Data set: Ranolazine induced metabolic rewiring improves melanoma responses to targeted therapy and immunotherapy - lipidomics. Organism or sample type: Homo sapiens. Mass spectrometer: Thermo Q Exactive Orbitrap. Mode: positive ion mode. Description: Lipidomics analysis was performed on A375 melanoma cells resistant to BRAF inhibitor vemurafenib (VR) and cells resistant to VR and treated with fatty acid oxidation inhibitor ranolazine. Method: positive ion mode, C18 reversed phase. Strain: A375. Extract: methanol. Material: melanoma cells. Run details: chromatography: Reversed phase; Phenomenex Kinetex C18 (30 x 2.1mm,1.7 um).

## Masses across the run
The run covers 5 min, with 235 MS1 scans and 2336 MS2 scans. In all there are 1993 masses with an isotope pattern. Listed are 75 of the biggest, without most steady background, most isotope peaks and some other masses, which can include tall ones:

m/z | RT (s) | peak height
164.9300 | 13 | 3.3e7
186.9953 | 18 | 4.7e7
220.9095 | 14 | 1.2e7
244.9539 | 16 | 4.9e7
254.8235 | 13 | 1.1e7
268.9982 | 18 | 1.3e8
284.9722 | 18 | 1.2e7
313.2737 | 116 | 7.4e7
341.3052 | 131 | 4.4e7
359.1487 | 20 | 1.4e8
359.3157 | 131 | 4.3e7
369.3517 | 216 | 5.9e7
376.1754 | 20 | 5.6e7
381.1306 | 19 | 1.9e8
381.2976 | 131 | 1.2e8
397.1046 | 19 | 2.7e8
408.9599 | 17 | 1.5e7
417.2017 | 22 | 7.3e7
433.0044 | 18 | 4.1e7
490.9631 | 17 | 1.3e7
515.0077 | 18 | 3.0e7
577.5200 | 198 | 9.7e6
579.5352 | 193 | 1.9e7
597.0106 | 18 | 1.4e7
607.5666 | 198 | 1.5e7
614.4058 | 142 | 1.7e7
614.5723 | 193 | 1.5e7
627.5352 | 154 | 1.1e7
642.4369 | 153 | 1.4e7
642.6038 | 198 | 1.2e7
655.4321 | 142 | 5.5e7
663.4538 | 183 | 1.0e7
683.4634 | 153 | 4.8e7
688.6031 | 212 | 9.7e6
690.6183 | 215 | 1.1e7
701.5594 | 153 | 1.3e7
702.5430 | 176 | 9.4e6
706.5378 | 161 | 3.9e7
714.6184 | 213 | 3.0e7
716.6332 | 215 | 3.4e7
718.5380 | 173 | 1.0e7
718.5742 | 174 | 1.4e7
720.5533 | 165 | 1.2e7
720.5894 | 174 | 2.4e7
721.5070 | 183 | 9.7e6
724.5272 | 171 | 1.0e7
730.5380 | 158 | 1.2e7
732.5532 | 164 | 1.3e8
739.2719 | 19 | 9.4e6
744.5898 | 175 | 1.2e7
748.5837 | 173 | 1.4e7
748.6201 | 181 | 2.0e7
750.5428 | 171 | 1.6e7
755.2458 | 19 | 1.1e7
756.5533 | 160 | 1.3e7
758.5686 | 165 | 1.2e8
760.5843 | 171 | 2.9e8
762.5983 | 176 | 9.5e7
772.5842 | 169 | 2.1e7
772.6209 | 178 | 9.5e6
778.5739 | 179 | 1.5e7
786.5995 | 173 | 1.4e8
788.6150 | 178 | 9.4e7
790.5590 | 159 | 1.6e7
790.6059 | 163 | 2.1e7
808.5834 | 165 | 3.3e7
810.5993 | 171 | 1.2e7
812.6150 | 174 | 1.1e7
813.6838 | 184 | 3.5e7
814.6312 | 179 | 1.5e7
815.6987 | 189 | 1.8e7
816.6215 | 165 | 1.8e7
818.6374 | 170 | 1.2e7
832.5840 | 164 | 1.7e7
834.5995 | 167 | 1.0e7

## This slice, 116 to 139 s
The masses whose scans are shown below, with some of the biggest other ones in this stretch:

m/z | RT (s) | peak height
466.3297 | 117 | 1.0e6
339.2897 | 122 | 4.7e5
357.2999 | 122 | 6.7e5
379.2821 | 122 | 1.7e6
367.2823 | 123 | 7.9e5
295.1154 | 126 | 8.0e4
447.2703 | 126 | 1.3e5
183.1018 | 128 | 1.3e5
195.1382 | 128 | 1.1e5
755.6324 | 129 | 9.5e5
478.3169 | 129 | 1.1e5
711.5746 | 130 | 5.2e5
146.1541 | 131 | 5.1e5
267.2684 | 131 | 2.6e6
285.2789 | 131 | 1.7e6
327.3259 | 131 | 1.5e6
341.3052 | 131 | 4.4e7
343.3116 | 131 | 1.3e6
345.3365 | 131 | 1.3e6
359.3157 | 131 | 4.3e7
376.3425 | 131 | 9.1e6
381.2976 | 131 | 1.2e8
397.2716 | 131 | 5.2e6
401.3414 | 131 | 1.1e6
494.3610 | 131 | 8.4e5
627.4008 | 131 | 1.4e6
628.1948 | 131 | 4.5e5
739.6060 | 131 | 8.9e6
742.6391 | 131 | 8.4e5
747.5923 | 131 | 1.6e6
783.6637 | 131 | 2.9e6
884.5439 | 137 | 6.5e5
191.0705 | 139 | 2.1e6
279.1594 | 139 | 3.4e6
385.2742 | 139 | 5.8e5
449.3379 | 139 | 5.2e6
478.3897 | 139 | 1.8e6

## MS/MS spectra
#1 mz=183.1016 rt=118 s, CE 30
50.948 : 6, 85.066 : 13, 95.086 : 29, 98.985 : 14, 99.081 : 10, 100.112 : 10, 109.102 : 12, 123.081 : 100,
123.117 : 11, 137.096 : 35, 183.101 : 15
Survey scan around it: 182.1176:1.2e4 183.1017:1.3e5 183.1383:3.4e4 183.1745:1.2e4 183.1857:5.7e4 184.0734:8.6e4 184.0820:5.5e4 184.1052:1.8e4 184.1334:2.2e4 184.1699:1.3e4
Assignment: Composition C10H15O3+; not identified further. Confidence 0.99.
Peak formulas, by exact mass: m/z 85.066 C5H9O+ loss of C5H6O2; m/z 95.086 C7H11+ loss of C3H4O3; m/z 99.081 C6H11O+ loss of C4H4O2; m/z 109.102 C8H13+ loss of C2H2O3; m/z 123.081 C8H11O+ loss of C2H4O2; m/z 137.096 C9H13O+ loss of CH2O2; m/z 183.101 C10H15O3+ (precursor)

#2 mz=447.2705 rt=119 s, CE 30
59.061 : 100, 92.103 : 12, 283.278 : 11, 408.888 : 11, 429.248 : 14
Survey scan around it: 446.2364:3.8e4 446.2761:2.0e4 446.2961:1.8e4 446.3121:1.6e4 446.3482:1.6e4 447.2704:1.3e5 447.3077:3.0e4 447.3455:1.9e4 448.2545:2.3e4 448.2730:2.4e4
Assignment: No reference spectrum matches. Tentative formulas, best first: C21H39N2O8+, score 0.14. By mass alone: 59.061 C2H7N2+.

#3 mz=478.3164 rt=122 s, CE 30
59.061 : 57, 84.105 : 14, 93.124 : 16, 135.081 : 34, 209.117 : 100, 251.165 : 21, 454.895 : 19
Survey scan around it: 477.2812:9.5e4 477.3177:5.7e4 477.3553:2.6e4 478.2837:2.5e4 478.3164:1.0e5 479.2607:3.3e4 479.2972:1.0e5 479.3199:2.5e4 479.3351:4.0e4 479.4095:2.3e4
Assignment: Composition C27H44NO6+; not identified further. A better scan would help confirm this.

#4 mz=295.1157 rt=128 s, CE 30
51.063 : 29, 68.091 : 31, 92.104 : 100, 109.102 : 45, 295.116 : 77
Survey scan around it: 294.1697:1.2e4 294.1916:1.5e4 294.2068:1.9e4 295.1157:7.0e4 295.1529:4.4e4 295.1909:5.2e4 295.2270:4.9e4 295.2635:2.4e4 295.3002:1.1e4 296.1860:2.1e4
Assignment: Tentative composition C13H20NaO6+. Another ion of the same compound would help confirm this. Some main peaks are unassigned, so the spectrum may be mixed. The spectrum may be mixed.

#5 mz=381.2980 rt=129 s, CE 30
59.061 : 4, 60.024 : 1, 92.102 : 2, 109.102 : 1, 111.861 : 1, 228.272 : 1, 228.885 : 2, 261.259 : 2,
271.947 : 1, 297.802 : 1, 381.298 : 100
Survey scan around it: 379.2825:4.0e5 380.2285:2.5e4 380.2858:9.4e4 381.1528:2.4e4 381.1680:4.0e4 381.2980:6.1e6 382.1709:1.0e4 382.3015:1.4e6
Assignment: Composition C21H42NaO4+; not identified further. Another ion of the same compound would help confirm this.

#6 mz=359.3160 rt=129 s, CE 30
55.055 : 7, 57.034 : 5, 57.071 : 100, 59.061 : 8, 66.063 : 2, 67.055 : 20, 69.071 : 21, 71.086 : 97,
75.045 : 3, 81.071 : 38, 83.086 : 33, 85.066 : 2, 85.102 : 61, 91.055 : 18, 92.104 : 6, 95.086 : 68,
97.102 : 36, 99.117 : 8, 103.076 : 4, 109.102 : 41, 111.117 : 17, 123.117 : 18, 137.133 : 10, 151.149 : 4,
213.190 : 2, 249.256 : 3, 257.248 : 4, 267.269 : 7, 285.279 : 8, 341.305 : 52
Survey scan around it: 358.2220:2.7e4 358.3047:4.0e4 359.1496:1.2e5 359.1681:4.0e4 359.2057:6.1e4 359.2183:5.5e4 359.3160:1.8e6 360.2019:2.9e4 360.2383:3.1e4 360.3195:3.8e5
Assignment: Appears at about the same time as scan 5, and together they fit one molecule, C21H42O4, as [M+Na]+ there and [M+H]+ here. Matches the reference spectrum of MG 18:0: C21H42O4, ion [M+H]+. Branching and the place of the chain on the backbone are not determined. Compound class: monoacylglycerol.
Peak formulas, by exact mass: m/z 55.055 C4H7+; m/z 57.034 C3H5O+; m/z 57.071 C4H9+; m/z 67.055 C5H7+; m/z 69.071 C5H9+; m/z 71.086 C5H11+; m/z 75.045 C3H7O2+; m/z 81.071 C6H9+; m/z 83.086 C6H11+; m/z 85.066 C5H9O+; m/z 85.102 C6H13+; m/z 95.086 C7H11+; m/z 97.102 C7H13+; m/z 99.117 C7H15+; m/z 103.076 C5H11O2+; m/z 109.102 C8H13+; m/z 111.117 C8H15+; m/z 123.117 C9H15+; m/z 137.133 C10H17+; m/z 151.149 C11H19+

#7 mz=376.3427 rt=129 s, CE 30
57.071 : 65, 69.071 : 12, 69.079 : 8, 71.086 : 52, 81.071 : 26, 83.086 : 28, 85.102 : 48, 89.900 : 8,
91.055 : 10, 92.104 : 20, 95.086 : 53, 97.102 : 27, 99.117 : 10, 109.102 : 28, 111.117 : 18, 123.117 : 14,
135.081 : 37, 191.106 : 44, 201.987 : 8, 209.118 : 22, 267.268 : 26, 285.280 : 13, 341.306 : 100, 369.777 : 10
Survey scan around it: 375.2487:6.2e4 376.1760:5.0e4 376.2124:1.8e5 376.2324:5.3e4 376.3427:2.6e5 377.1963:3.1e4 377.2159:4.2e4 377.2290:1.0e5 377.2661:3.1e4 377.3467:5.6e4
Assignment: Elutes with scan 6, and together they fit one molecule, C21H42O4, as [M+H]+ there and [M+NH4]+ here. [M+NH4]+ of MG 18:0, C21H42O4. Confidence 0.91.
Peak formulas, by exact mass: m/z 57.071 C4H9+; m/z 69.071 C5H9+; m/z 71.086 C5H11+; m/z 81.071 C6H9+; m/z 83.086 C6H11+; m/z 85.102 C6H13+; m/z 91.055 C7H7+; m/z 95.086 C7H11+; m/z 97.102 C7H13+; m/z 99.117 C7H15+; m/z 109.102 C8H13+; m/z 111.117 C8H15+; m/z 123.117 C9H15+; m/z 135.081 C9H11O+; m/z 285.280 C18H37O2+ loss of C3H9NO2; m/z 341.306 C21H41O3+ loss of H2O + NH3

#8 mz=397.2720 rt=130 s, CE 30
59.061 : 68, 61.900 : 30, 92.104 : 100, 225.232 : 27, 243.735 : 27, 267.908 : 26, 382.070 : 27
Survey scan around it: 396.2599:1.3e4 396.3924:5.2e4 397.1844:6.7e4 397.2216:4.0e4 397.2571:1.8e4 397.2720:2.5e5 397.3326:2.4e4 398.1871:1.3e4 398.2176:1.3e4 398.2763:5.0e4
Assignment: Comes out with scan 6, and together they fit one molecule, C21H42O4, as [M+H]+ there and [M+K]+ here. That would make the ion C21H42KO4+.

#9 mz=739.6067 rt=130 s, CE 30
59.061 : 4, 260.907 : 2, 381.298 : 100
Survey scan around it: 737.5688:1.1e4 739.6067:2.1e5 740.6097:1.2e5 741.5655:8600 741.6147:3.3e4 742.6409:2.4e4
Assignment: Comes out with scan 6, and together they fit one molecule, C21H42O4, as [M+H]+ there and [2M+Na]+ here. The ion is then C42H84NaO8+.

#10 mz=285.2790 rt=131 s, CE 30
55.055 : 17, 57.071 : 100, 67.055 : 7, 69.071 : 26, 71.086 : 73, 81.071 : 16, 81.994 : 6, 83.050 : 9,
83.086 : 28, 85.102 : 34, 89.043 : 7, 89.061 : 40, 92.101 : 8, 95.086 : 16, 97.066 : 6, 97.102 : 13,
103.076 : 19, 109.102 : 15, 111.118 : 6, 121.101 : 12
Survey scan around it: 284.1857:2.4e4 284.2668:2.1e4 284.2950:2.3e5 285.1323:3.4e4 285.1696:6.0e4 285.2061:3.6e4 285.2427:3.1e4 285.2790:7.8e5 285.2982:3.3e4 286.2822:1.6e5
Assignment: Tentatively stearic acid, CCCCCCCCCCCCCCCCCC(=O)O or a related isomer (C18H36O2, [M+H]+). Confidence 0.52. Likely class: Fatty Acyls.
Peak formulas, by exact mass: m/z 55.055 C4H7+; m/z 57.071 C4H9+; m/z 67.055 C5H7+; m/z 69.071 C5H9+; m/z 71.086 C5H11+; m/z 81.071 C6H9+; m/z 83.050 C5H7O+; m/z 83.086 C6H11+; m/z 85.102 C6H13+; m/z 95.086 C7H11+; m/z 97.066 C6H9O+; m/z 97.102 C7H13+; m/z 103.076 C5H11O2+; m/z 109.102 C8H13+; m/z 111.118 C8H15+; m/z 121.101 C9H13+

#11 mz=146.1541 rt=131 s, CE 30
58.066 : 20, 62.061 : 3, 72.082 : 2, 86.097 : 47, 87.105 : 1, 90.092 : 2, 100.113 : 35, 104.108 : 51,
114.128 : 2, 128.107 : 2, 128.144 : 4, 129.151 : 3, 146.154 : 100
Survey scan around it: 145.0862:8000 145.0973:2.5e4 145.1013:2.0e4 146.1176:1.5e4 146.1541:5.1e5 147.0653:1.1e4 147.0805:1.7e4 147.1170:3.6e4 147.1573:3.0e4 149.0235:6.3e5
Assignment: C8H20NO+; most likely C8H19NO as [M+H]+. No structure assigned. Confidence 0.90. Likely class: Organonitrogen compounds.
Candidates for C8H19NO [M+H]+, with the chance of each: 0.31 N-ethyl-N-propylpropan-1-amine oxide, CCC[N+]([O-])(CC)CCC; 0.06 CCCC[N+](C)([O-])CCC (in silico); 0.63 other
Peak formulas, by exact mass: m/z 58.066 C3H8N+ loss of C5H12O; m/z 62.061 C2H8NO+ loss of C6H12; m/z 86.097 C5H12N+ loss of C3H8O; m/z 100.113 C6H14N+ loss of C2H6O; m/z 104.108 C5H14NO+ loss of C3H6; m/z 114.128 C7H16N+ loss of CH4O; m/z 128.144 C8H18N+ loss of H2O; m/z 146.154 C8H20NO+ (precursor)

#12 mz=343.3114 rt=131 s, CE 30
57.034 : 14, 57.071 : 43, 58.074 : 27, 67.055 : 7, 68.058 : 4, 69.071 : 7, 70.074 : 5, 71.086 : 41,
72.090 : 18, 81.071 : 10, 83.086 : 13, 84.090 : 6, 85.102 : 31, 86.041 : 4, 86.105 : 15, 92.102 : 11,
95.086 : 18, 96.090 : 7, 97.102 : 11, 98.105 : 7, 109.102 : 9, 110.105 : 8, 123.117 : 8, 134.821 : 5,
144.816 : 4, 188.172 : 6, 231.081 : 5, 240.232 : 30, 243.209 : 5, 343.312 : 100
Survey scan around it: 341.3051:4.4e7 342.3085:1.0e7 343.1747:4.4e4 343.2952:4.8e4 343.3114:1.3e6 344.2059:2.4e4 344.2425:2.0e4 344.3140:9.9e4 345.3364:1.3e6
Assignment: A weak lead: MG 18:0, C21H42O4, [M+H-H2O]+. The selected precursor is its M+2 isotope peak. Confidence 0.51.

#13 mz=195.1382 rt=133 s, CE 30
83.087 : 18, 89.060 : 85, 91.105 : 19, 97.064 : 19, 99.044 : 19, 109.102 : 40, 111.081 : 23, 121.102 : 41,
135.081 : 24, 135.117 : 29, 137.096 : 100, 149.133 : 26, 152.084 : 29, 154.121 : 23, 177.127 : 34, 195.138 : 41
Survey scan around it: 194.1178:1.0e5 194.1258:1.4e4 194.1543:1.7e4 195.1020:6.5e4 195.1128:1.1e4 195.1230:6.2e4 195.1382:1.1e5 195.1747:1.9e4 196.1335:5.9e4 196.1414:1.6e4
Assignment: C12H19O2+; most likely C12H18O2 as [M+H]+. No structure assigned. Confidence 0.99.
Peak formulas, by exact mass: m/z 83.087 C6H11+; m/z 97.064 C6H9O+ loss of C6H10O; m/z 99.044 C5H7O2+ loss of C7H12; m/z 109.102 C8H13+ loss of C4H6O2; m/z 111.081 C7H11O+ loss of C5H8O; m/z 121.102 C9H13+ loss of C3H6O2; m/z 135.081 C9H11O+ loss of C3H8O; m/z 135.117 C10H15+ loss of C2H4O2; m/z 137.096 C9H13O+ loss of C3H6O; m/z 149.133 C11H17+ loss of CH2O2; m/z 152.084 C9H12O2+•; m/z 195.138 C12H19O2+ (precursor)

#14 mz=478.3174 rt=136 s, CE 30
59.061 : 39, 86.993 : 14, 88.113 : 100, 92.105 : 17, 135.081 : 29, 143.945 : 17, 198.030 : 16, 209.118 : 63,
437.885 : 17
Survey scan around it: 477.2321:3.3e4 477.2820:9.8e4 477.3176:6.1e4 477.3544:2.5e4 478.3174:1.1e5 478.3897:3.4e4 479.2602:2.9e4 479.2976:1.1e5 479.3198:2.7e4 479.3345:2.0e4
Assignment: Composition C27H44NO6+; not identified further. Confidence 0.97. Likely class: Benzene and substituted derivatives. A better scan would help confirm this.
Peak formulas, by exact mass: m/z 135.081 C9H11O+; m/z 209.118 C12H17O3+

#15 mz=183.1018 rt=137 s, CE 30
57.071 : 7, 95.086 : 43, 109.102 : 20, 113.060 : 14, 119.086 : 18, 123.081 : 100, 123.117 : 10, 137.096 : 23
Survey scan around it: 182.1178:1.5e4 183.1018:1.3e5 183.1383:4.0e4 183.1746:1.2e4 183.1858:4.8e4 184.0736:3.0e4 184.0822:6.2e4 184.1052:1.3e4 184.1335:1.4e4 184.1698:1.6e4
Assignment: C10H15O3+; most likely C10H14O3 as [M+H]+. No structure assigned. Confidence 0.80.
Peak formulas, by exact mass: m/z 57.071 C4H9+; m/z 95.086 C7H11+ loss of C3H4O3; m/z 109.102 C8H13+ loss of C2H2O3; m/z 113.060 C6H9O2+ loss of C4H6O; m/z 119.086 C9H11+ loss of CH2O2 + H2O; m/z 123.081 C8H11O+ loss of C2H4O2; m/z 137.096 C9H13O+ loss of CH2O2

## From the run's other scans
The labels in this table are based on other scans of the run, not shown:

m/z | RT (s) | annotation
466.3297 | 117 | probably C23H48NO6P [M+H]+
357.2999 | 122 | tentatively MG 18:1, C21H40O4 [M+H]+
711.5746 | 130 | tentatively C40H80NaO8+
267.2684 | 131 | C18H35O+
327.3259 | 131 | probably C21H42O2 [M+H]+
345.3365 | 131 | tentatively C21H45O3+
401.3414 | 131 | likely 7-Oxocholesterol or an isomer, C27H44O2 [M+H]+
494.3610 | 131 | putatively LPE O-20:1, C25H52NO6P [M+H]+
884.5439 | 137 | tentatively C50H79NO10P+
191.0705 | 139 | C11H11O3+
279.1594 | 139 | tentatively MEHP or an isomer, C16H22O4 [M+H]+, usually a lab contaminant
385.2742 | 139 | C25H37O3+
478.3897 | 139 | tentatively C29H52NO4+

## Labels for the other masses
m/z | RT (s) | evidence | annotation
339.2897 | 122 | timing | probably [M+H-H2O]+ of the molecule that gives 357.2999 (tentatively MG 18:1)
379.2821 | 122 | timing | probably [M+Na]+ of the molecule that gives 357.2999 (tentatively MG 18:1)
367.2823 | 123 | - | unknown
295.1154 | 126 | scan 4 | tentatively C13H20NaO6+ (the spectrum may be mixed)
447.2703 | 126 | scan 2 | unknown
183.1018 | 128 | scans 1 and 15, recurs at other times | probably C10H14O3 [M+H]+ (perhaps background, or a peak's tail)
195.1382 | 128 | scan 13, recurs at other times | probably C12H18O2 [M+H]+ (perhaps background, or a peak's tail)
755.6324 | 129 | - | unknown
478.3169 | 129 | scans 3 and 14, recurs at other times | probably C27H44NO6+ (perhaps background, or a peak's tail)
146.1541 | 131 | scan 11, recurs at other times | probably C8H19NO [M+H]+ (perhaps background, or a peak's tail)
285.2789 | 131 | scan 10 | tentatively stearic acid or an isomer, C18H36O2 [M+H]+
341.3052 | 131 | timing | probably [M+H-H2O]+ of the molecule that gives 359.3157 (putatively MG 18:0)
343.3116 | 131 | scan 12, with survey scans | probably an isotope peak of 341.3052
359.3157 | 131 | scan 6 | putatively MG 18:0, C21H42O4 [M+H]+
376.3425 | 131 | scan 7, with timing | probably [M+NH4]+ of the molecule that gives 359.3157 (putatively MG 18:0)
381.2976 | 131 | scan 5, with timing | probably [M+Na]+ of the molecule that gives 359.3157 (putatively MG 18:0)
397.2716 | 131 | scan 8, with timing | probably [M+K]+ of the molecule that gives 359.3157 (putatively MG 18:0)
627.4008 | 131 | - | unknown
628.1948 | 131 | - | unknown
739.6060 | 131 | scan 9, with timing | probably [2M+Na]+ of the molecule that gives 359.3157 (putatively MG 18:0)
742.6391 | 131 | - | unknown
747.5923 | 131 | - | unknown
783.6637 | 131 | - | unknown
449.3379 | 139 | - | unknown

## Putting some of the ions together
- At 122 s, 3 masses probably come from one molecule, tentatively MG 18:1 (C21H40O4): 357.2999 [M+H]+, 379.2821 [M+Na]+ and 339.2897 [M+H-H2O]+.
- At 131 s, 6 masses probably come from one molecule, putatively MG 18:0 (C21H42O4): 359.3157 [M+H]+, 381.2976 [M+Na]+, 376.3425 [M+NH4]+, 397.2716 [M+K]+, 341.3052 [M+H-H2O]+ and 739.6060 [2M+Na]+.